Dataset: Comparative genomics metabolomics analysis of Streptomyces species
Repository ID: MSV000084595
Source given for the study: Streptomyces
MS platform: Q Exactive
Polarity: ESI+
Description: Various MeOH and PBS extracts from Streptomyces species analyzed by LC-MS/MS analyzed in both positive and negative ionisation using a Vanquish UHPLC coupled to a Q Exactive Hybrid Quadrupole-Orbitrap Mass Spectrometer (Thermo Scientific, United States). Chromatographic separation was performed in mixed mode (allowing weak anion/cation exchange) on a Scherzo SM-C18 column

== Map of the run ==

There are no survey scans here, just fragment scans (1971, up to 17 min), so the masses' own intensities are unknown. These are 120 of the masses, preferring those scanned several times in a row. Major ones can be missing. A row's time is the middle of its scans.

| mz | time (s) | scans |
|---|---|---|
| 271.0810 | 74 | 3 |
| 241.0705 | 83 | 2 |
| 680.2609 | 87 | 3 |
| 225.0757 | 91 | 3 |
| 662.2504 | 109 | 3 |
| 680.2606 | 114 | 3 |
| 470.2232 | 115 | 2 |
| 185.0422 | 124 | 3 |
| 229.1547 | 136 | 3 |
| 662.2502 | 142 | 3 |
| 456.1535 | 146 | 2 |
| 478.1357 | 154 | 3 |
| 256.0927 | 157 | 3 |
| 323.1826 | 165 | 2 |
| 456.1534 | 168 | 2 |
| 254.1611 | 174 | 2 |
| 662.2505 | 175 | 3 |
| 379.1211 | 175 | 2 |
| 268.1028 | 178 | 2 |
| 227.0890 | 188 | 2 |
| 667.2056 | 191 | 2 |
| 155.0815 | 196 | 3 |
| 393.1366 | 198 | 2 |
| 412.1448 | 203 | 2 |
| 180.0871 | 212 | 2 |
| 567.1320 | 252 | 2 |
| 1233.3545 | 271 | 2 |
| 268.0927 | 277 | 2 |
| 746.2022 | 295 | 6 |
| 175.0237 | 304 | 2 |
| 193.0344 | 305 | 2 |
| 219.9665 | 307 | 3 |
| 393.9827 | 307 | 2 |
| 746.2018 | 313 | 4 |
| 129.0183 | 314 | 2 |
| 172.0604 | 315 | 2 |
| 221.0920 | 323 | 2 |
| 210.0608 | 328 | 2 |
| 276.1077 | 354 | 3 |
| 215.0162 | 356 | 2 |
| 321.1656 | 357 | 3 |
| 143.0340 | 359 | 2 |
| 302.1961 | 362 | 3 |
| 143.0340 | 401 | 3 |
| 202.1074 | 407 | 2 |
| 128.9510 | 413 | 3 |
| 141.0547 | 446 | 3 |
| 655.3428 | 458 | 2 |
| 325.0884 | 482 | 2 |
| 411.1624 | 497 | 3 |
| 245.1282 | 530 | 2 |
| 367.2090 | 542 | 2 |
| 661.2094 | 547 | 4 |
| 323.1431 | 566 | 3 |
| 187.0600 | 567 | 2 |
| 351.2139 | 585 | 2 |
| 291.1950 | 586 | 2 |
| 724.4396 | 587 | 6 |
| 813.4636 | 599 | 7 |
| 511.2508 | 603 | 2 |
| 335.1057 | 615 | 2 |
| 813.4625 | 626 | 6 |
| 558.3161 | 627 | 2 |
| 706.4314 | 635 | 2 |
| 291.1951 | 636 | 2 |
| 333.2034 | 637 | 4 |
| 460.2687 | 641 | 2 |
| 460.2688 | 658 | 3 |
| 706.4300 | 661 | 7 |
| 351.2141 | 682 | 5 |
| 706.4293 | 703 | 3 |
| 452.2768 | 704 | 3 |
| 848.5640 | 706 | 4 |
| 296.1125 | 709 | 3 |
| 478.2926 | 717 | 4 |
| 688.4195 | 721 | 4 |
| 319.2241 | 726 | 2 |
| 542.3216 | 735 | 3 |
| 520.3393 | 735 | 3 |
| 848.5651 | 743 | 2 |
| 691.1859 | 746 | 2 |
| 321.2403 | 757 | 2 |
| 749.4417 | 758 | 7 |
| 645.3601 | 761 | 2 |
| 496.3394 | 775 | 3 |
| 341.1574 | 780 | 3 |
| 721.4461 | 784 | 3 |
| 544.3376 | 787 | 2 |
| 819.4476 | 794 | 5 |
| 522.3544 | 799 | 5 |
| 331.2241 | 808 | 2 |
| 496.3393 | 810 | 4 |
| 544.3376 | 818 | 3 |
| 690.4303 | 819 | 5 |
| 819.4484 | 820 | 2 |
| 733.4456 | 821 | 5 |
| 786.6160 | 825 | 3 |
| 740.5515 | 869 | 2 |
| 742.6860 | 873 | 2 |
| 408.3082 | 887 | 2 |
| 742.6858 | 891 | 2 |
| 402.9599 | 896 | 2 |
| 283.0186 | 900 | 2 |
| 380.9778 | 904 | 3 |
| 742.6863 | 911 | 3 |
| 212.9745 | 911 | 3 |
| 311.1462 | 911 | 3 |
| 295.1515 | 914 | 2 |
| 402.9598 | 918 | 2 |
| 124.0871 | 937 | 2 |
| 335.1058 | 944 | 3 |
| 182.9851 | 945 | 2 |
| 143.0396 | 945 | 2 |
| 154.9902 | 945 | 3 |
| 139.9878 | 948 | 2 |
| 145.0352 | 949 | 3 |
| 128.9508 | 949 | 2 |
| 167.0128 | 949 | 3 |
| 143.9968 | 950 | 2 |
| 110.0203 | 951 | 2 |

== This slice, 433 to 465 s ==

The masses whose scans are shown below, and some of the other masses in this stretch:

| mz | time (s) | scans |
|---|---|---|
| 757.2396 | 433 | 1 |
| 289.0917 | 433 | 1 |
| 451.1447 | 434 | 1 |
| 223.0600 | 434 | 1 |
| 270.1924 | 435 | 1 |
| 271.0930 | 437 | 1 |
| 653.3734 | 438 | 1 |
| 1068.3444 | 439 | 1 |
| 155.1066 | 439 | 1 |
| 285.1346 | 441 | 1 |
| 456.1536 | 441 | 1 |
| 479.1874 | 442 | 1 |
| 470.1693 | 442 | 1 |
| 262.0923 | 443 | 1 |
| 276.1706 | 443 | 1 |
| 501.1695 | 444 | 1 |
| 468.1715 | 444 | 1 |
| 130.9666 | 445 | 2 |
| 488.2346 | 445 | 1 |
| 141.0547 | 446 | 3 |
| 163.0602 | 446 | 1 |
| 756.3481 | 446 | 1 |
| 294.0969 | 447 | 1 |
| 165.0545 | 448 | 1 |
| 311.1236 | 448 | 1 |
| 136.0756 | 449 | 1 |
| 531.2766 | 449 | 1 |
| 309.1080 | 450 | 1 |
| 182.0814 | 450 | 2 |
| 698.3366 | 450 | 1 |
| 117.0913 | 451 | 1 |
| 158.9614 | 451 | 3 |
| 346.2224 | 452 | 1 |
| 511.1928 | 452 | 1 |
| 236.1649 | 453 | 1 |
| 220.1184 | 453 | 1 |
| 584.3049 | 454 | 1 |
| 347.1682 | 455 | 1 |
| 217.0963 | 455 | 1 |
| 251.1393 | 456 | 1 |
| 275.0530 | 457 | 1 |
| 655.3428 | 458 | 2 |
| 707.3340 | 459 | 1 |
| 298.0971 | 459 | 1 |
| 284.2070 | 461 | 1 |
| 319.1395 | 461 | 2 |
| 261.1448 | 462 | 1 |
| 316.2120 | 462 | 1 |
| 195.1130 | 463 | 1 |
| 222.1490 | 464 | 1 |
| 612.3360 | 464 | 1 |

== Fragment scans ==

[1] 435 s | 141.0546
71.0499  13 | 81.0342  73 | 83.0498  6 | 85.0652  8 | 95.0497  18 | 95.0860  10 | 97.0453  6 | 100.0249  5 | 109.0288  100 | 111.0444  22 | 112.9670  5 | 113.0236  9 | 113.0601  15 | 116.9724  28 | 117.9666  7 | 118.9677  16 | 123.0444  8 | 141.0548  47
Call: Ion C7H9O3+, likely [M+H]+ of C7H8O3; structure open.
Peak formulas, by exact mass: 141.0548 = C7H9O3+ (precursor); 123.0444 = C7H7O2+ (loss of H2O); 113.0601 = C6H9O2+ (loss of CO); 113.0236 = C5H5O3+ (loss of C2H4); 111.0444 = C6H7O2+ (loss of CH2O); 109.0288 = C6H5O2+ (loss of CH4O); 95.0497 = C6H7O+ (loss of CH2O2); 85.0652 = C5H9O+ (loss of C2O2); 83.0498 = C5H7O+ (loss of C2H2O2); 81.0342 = C5H5O+ (loss of C2H4O2); 71.0499 = C4H7O+ (loss of C3H2O2)

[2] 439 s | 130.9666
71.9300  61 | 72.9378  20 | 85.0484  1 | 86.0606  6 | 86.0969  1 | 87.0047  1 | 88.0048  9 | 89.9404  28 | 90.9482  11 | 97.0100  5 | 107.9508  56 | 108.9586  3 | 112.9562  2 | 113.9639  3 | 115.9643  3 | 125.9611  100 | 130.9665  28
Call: Likely inorganic or metal-containing ion.

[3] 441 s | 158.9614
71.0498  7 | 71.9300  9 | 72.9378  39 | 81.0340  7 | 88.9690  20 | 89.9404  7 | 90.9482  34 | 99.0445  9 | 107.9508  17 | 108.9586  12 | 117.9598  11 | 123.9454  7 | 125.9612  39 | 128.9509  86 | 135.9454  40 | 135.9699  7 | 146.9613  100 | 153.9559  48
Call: Likely salt cluster ion.

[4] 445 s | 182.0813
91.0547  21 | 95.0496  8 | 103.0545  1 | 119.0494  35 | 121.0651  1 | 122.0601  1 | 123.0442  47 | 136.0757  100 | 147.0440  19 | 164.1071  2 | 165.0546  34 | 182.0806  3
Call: Composition C9H12NO3+; not identified further.
Peak formulas, by exact mass: 182.0806 = C9H12NO3+ (precursor); 165.0546 = C9H9O3+ (loss of NH3); 147.0440 = C9H7O2+ (loss of H2O + NH3); 136.0757 = C8H10NO+ (loss of CH2O2); 123.0442 = C7H7O2+ (loss of C2H5NO); 119.0494 = C8H7O+ (loss of CH5NO2); 95.0496 = C6H7O+ (loss of C3H5NO2); 91.0547 = C7H7+ (loss of C2H5NO3)

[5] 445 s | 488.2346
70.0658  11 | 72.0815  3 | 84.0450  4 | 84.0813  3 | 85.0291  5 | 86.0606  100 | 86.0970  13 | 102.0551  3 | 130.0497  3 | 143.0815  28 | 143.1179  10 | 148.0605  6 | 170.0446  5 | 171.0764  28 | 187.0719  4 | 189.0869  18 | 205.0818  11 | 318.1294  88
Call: [M+H]+ of C20H33N5O9; a weak lead is CC(C)CC(NC(=O)CN)C(=O)N1CC(O)CC1C(=O)NCC(=O)NC(CCC(=O)O)C(=O)O or something close to it.
Chance of each structure for C20H33N5O9 [M+H]+: CC(C)CC(NC(=O)CN)C(=O)N1CC(O)CC1C(=O)NCC(=O)NC(CCC(=O)O)C(=O)O 0.41; CCC(C)C(NC(=O)CN)C(=O)N1CC(O)CC1C(=O)NCC(=O)NC(CCC(=O)O)C(=O)O (in silico) 0.04; none of these 0.55
Peak formulas, by exact mass: 205.0818 = C7H13N2O5+; 189.0869 = C7H13N2O4+; 187.0719 = C7H11N2O4+; 171.0764 = C7H11N2O3+; 170.0446 = C7H8NO4+; 148.0605 = C5H10NO4+; 143.1179 = C7H15N2O+; 143.0815 = C6H11N2O2+; 86.0970 = C5H12N+; 86.0606 = C4H8NO+; 85.0291 = C4H5O2+; 70.0658 = C4H8N+

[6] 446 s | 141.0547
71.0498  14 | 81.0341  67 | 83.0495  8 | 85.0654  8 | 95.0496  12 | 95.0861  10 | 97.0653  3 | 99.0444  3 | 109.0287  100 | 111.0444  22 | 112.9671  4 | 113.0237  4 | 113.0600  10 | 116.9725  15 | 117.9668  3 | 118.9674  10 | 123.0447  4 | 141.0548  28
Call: Ion C7H9O3+, likely [M+H]+ of C7H8O3; structure open.
Peak formulas, by exact mass: 141.0548 = C7H9O3+ (precursor); 123.0447 = C7H7O2+ (loss of H2O); 113.0600 = C6H9O2+ (loss of CO); 113.0237 = C5H5O3+ (loss of C2H4); 111.0444 = C6H7O2+ (loss of CH2O); 109.0287 = C6H5O2+ (loss of CH4O); 95.0496 = C6H7O+ (loss of CH2O2); 85.0654 = C5H9O+ (loss of C2O2); 83.0495 = C5H7O+ (loss of C2H2O2); 81.0341 = C5H5O+ (loss of C2H4O2); 71.0498 = C4H7O+ (loss of C3H2O2)

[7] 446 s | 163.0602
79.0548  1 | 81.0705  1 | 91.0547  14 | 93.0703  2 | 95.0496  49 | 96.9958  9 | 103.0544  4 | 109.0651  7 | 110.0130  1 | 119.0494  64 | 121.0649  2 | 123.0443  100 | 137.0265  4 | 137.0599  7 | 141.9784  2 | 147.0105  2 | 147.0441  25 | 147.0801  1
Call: Composition C6H11O5+; not identified further. This ion alone may not settle the call. Much of the strong signal is not assigned to this ion.

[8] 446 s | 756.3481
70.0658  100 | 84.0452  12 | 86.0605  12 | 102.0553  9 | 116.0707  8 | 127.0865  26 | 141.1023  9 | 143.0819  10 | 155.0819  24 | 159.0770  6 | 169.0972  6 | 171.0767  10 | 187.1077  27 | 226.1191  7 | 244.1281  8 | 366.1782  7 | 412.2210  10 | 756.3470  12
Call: Small ions: 171.0767 C7H11N2O3+, 169.0972 C8H13N2O2+, 159.0770 C6H11N2O3+, 155.0819 C7H11N2O2+, 143.0819 C6H11N2O2+, 141.1023 C7H13N2O+, 127.0865 C6H11N2O+, 116.0707 C5H10NO2+, 102.0553 C4H8NO2+, 86.0605 C4H8NO+, 70.0658 C4H8N+. Tentative formulas, best first: C43H54N3O5S2+, score 0.14.

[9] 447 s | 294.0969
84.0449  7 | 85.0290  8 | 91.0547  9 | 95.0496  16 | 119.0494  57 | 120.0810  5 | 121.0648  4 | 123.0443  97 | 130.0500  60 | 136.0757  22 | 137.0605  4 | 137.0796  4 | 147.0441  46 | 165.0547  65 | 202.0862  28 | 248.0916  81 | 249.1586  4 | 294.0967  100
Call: Ion C14H16NO6+, likely [M+H]+ of C14H15NO6; structure open.
Chance of each structure for C14H15NO6 [M+H]+: O=C(O)C1CC(=O)N(C(Cc2ccc(O)cc2)C(=O)O)C1 0.22; O=C(O)C1CCC(=O)N1C(Cc1ccc(O)cc1)C(=O)O (in silico) 0.15; none of these 0.63
Peak formulas, by exact mass: 294.0967 = C14H16NO6+ (precursor); 248.0916 = C13H14NO4+ (loss of CH2O2); 202.0862 = C12H12NO2+ (loss of C2H4O4); 165.0547 = C9H9O3+; 147.0441 = C9H7O2+; 136.0757 = C8H10NO+; 130.0500 = C5H8NO3+; 123.0443 = C7H7O2+; 120.0810 = C8H10N+; 119.0494 = C8H7O+; 95.0496 = C6H7O+; 91.0547 = C7H7+; 85.0290 = C4H5O2+; 84.0449 = C4H6NO+

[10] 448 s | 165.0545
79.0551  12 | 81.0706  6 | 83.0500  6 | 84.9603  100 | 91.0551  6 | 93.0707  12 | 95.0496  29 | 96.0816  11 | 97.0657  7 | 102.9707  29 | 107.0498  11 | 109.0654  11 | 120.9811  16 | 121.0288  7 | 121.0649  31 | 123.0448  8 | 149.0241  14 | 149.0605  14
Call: Composition C9H9O3+; not identified further. Possibly formed in the source. Much of the strong signal is not assigned to this ion.

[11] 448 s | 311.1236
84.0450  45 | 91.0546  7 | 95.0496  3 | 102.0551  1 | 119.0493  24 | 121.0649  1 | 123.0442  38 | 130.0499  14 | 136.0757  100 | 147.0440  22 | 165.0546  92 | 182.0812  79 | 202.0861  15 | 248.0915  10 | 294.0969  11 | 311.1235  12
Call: C14H18N2O6, seen as [M+H]+. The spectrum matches Glutamyltyrosine, NC(CCC(=O)NC(Cc1ccc(O)cc1)C(=O)O)C(=O)O (MSI level 2).
Peak formulas, by exact mass: 311.1235 = C14H19N2O6+ (precursor); 248.0915 = C13H14NO4+ (loss of CH5NO2); 202.0861 = C12H12NO2+; 182.0812 = C9H12NO3+ (piece *NC(Cc1ccc(O)cc1)C(=O)O); 165.0546 = C9H9O3+ (piece *C(Cc1ccc(O)cc1)C(=O)O); 147.0440 = C9H7O2+; 136.0757 = C8H10NO+ tyrosine immonium; 130.0499 = C5H8NO3+ (piece *C(=O)CCC(N)C(=O)O); 123.0442 = C7H7O2+; 119.0493 = C8H7O+; 95.0496 = C6H7O+ (piece *c1ccc(O)cc1); 91.0546 = C7H7+ benzyl/tropylium; 84.0450 = C4H6NO+

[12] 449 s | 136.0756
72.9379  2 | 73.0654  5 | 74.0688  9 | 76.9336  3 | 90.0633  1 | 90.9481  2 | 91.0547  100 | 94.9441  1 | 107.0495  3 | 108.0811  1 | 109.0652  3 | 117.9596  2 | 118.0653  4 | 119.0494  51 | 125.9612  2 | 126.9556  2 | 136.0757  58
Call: Composition C8H10NO+; not identified further. Possibly formed in the source.
Peak formulas, by exact mass: 136.0757 = C8H10NO+ (precursor); 119.0494 = C8H7O+ (loss of NH3); 118.0653 = C8H8N+ (loss of H2O); 91.0547 = C7H7+ (loss of CH3NO)

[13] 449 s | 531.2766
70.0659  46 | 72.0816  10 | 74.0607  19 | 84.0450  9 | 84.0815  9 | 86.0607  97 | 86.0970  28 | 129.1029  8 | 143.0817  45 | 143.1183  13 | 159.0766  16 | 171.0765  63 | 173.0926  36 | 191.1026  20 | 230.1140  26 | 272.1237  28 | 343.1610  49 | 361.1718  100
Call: Ion C22H39N6O9+, likely [M+H]+ of C22H38N6O9; structure open.
Peak formulas, by exact mass: 361.1718 = C14H25N4O7+; 272.1237 = C9H16N6O4+•; 230.1140 = C9H16N3O4+; 191.1026 = C7H15N2O4+; 173.0926 = C7H13N2O3+; 171.0765 = C7H11N2O3+; 159.0766 = C6H11N2O3+; 143.1183 = C7H15N2O+; 143.0817 = C6H11N2O2+; 129.1029 = C6H13N2O+; 86.0970 = C5H12N+; 86.0607 = C4H8NO+; 84.0815 = C5H10N+; 84.0450 = C4H6NO+; 74.0607 = C3H8NO+; 72.0816 = C4H10N+; 70.0659 = C4H8N+

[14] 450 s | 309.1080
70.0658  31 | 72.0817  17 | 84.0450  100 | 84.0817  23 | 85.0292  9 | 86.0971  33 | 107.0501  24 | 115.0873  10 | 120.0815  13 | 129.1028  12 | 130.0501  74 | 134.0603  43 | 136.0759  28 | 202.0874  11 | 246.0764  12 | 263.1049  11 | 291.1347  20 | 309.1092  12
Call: Ion C14H17N2O6+, likely [M+H]+ of C14H16N2O6; structure open.
Chance of each structure for C14H16N2O6 [M+H]+: NC(=O)CCC(NC(=O)C(=O)Cc1ccc(O)cc1)C(=O)O (in silico) 0.06; N=C(Cc1ccc(O)cc1)C(=O)NC(CCC(=O)O)C(=O)O (in silico) 0.04; NC(CCC(=O)NC(=Cc1ccc(O)cc1)C(=O)O)C(=O)O (in silico) 0.03; none of these 0.87
Peak formulas, by exact mass: 309.1092 = C14H17N2O6+ (precursor); 246.0764 = C13H12NO4+ (loss of CH5NO2); 202.0874 = C12H12NO2+; 136.0759 = C8H10NO+; 134.0603 = C8H8NO+; 130.0501 = C5H8NO3+; 129.1028 = C6H13N2O+; 120.0815 = C8H10N+; 115.0873 = C5H11N2O+; 107.0501 = C7H7O+; 86.0971 = C5H12N+; 85.0292 = C4H5O2+; 84.0817 = C5H10N+; 84.0450 = C4H6NO+; 72.0817 = C4H10N+; 70.0658 = C4H8N+

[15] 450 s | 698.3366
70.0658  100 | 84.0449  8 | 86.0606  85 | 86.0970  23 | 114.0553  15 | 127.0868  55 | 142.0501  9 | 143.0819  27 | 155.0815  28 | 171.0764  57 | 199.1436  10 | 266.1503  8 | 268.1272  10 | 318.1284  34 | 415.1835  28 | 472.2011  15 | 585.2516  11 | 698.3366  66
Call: Small ions: 171.0764 C7H11N2O3+, 155.0815 C7H11N2O2+, 143.0819 C6H11N2O2+, 142.0501 C6H8NO3+, 127.0868 C6H11N2O+, 114.0553 C5H8NO2+, 86.0970 C5H12N+, 86.0606 C4H8NO+, 84.0449 C4H6NO+.

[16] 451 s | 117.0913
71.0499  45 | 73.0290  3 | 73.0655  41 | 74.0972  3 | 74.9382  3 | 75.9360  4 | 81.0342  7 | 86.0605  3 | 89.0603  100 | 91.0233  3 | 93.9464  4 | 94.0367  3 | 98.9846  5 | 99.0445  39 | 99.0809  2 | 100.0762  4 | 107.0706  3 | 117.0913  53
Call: Ion formula probably C6H13O2+. Possibly formed in the source.
Peak formulas, by exact mass: 117.0913 = C6H13O2+ (precursor); 89.0603 = C4H9O2+ (loss of C2H4); 73.0655 = C4H9O+ (loss of C2H4O); 71.0499 = C4H7O+ (loss of C2H6O)

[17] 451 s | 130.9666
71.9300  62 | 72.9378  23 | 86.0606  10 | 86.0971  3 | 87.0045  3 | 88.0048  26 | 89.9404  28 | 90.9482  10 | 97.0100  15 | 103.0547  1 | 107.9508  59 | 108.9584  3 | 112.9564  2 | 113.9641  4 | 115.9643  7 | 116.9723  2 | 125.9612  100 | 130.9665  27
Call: Likely inorganic or metal-containing ion.

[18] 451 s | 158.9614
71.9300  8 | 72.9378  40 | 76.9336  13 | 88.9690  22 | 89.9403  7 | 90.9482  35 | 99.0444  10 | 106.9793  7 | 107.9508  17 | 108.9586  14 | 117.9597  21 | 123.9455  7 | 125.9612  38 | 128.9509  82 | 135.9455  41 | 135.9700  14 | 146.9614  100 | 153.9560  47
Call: Likely salt cluster ion.

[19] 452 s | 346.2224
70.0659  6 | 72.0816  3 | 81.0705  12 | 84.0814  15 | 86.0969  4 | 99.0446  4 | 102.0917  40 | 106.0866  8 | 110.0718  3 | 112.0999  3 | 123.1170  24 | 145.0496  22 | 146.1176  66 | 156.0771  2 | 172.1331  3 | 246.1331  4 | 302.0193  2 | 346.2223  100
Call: Ion C17H32NO6+, likely [M+H]+ of C17H31NO6; structure open.
Peak formulas, by exact mass: 346.2223 = C17H32NO6+ (precursor); 172.1331 = C9H18NO2+; 146.1176 = C7H16NO2+; 145.0496 = C6H9O4+; 123.1170 = C9H15+; 106.0866 = C4H12NO2+; 102.0917 = C5H12NO+; 99.0446 = C5H7O2+; 86.0969 = C5H12N+; 84.0814 = C5H10N+; 81.0705 = C6H9+; 72.0816 = C4H10N+; 70.0659 = C4H8N+

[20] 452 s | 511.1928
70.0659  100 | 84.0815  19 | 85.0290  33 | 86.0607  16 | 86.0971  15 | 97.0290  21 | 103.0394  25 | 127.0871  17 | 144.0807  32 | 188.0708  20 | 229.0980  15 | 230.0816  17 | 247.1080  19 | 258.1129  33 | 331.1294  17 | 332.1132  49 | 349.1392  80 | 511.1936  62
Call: Small ions: 144.0807 C10H10N+, 127.0871 C6H11N2O+, 103.0394 C4H7O3+, 97.0290 C5H5O2+, 86.0971 C5H12N+, 86.0607 C4H8NO+, 85.0290 C4H5O2+, 84.0815 C5H10N+.

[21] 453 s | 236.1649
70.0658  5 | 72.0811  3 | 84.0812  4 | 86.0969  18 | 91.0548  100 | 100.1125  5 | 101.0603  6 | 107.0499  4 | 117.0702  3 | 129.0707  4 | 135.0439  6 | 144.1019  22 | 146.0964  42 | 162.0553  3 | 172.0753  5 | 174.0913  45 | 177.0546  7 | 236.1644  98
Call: Ion formula probably C14H22NO2+.
Peak formulas, by exact mass: 236.1644 = C14H22NO2+ (precursor); 174.0913 = C11H12NO+; 146.0964 = C10H12N+ (loss of C4H10O2); 144.1019 = C7H14NO2+ (loss of C7H8); 135.0439 = C8H7O2+; 107.0499 = C7H7O+; 101.0603 = C5H9O2+; 100.1125 = C6H14N+; 91.0548 = C7H7+; 86.0969 = C5H12N+; 70.0658 = C4H8N+

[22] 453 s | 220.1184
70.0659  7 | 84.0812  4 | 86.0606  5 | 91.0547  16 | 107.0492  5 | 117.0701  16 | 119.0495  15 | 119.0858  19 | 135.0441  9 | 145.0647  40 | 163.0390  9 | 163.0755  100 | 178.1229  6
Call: Ion formula probably C9H18NO5+. This scan alone may not settle the call. Much of the strong signal is not assigned to this ion.

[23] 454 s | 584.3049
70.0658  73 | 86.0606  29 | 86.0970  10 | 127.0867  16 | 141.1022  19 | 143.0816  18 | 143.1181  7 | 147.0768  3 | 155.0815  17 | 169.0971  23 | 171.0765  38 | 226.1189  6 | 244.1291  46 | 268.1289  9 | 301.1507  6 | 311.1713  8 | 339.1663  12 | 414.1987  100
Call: Ion formula probably C25H42N7O9+.
Peak formulas, by exact mass: 414.1987 = C17H28N5O7+; 244.1291 = C10H18N3O4+; 226.1189 = C10H16N3O3+; 171.0765 = C7H11N2O3+; 169.0971 = C8H13N2O2+; 155.0815 = C7H11N2O2+; 143.1181 = C7H15N2O+; 143.0816 = C6H11N2O2+; 141.1022 = C7H13N2O+; 127.0867 = C6H11N2O+; 86.0970 = C5H12N+; 86.0606 = C4H8NO+; 70.0658 = C4H8N+

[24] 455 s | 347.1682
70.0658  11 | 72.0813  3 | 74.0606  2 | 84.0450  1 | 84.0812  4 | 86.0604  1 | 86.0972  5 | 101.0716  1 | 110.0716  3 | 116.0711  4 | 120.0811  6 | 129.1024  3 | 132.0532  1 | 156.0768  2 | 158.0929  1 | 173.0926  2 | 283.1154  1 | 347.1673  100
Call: Small ions: 173.0926 C7H13N2O3+, 158.0929 C6H12N3O2+, 156.0768 C6H10N3O2+, 129.1024 C6H13N2O+, 120.0811 C8H10N+, 116.0711 C5H10NO2+, 110.0716 C5H8N3+, 101.0716 C4H9N2O+, 86.0604 C4H8NO+, 84.0812 C5H10N+, 84.0450 C4H6NO+, 74.0606 C3H8NO+, 72.0813 C4H10N+.

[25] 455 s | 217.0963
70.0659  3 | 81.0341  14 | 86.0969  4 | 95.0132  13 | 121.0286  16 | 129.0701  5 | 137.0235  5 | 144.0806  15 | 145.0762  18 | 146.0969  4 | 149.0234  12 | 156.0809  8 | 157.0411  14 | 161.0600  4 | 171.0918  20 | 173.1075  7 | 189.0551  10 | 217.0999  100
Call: Mass differences fit CO2 to 173.1075, CH2O2 to 171.0918. Small ions: 173.1075 C11H13N2+, 171.0918 C11H11N2+, 156.0809 C11H10N+, 146.0969 C10H12N+, 145.0762 C9H9N2+, 129.0701 C10H9+, 95.0132 C5H3O2+, 86.0969 C5H12N+, 81.0341 C5H5O+.

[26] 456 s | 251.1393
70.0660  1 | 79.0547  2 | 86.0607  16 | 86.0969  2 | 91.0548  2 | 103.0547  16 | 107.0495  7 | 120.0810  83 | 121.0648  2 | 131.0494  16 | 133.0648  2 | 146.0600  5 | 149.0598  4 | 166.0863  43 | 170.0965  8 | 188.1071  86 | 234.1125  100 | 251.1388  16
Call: Ion C13H19N2O3+, likely [M+H]+ of C13H18N2O3; structure open. Likely class: Carboxylic acids and derivatives.
Chance of each structure for C13H18N2O3 [M+H]+: 2-(4-aminobutanoylamino)-3-phenylpropanoic acid, NCCCC(=O)NC(Cc1ccccc1)C(=O)O (in silico) 0.21; none of these 0.79
Peak formulas, by exact mass: 251.1388 = C13H19N2O3+ (precursor); 234.1125 = C13H16NO3+ (loss of NH3); 188.1071 = C12H14NO+ (loss of CH5NO2); 170.0965 = C12H12N+; 166.0863 = C9H12NO2+ (loss of C4H7NO); 149.0598 = C9H9O2+; 146.0600 = C9H8NO+; 131.0494 = C9H7O+; 120.0810 = C8H10N+; 107.0495 = C7H7O+; 103.0547 = C8H7+; 86.0607 = C4H8NO+

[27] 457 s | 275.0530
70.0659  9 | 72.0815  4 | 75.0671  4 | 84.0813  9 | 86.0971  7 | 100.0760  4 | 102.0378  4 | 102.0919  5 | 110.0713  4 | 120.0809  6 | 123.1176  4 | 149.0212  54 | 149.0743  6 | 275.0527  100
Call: Small ions: 110.0713 C5H8N3+, 100.0760 C5H10NO+, 84.0813 C5H10N+.

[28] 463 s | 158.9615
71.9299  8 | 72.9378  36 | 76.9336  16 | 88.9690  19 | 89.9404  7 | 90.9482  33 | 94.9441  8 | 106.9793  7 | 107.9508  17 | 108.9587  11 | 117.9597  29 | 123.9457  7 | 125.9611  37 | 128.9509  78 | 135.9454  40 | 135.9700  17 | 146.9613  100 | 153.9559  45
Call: Likely salt cluster ion.

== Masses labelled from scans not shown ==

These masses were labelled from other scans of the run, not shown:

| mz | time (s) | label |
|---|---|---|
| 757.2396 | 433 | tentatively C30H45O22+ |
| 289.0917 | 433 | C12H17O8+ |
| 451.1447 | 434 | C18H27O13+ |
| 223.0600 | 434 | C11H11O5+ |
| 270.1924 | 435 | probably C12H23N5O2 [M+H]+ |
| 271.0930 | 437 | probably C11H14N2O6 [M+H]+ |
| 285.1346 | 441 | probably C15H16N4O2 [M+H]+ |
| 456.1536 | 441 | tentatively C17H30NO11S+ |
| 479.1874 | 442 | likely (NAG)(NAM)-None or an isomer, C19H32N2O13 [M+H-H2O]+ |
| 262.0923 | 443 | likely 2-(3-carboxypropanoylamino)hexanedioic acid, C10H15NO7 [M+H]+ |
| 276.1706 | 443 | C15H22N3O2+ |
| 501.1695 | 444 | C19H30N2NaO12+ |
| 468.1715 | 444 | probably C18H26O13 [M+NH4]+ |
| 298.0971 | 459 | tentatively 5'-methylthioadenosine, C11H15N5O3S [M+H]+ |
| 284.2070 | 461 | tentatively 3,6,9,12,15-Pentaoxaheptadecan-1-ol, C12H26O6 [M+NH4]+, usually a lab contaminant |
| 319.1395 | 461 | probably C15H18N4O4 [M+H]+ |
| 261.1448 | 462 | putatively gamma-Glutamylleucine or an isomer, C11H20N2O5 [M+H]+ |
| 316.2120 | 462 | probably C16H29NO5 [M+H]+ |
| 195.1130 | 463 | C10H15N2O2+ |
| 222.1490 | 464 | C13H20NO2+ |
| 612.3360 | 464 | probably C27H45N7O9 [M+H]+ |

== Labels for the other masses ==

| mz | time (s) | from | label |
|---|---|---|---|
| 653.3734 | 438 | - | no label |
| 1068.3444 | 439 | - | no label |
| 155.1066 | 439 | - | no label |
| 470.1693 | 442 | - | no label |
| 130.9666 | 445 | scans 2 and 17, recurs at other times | probably an inorganic or metal-containing ion (perhaps background, or a peak's tail) |
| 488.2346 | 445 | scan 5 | tentatively CC(C)CC(NC(=O)CN)C(=O)N1CC(O)CC1C(=O)NCC(=O)NC(CCC(=O)O)C(=O)O or an isomer, C20H33N5O9 [M+H]+ |
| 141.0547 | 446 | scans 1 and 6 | probably C7H8O3 [M+H]+ |
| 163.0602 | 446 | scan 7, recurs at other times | probably C6H11O5+ (the spectrum may be mixed) (perhaps background, or a peak's tail) |
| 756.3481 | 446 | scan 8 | no label |
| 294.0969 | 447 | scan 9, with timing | probably [M+H-NH3]+ of the molecule that gives 311.1236 (putatively Glutamyltyrosine) |
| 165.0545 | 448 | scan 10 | probably C9H9O3+ (the spectrum may be mixed) |
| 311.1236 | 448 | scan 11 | putatively Glutamyltyrosine, C14H18N2O6 [M+H]+ |
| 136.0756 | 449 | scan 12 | C8H10NO+ |
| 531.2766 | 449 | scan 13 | probably C22H38N6O9 [M+H]+ |
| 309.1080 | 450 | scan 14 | probably C14H16N2O6 [M+H]+ |
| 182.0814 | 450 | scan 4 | C9H12NO3+ |
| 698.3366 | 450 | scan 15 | no label |
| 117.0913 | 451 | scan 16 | tentatively C6H13O2+ |
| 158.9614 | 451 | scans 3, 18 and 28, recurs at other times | probably a salt cluster ion (perhaps background, or a peak's tail) |
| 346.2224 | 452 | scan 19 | probably C17H31NO6 [M+H]+ |
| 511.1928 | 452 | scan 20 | no label |
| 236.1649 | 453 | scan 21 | tentatively C14H22NO2+ |
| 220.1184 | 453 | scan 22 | tentatively C9H18NO5+ (the spectrum may be mixed) |
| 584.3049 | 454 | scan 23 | tentatively C25H42N7O9+ |
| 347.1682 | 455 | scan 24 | no label |
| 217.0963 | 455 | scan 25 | no label |
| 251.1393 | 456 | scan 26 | probably C13H18N2O3 [M+H]+ |
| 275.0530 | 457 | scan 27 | no label |
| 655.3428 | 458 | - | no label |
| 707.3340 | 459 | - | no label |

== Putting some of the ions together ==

- At 448 s, 2 masses probably come from one molecule, putatively Glutamyltyrosine (C14H18N2O6): 311.1236 [M+H]+ and 294.0969 [M+H-NH3]+.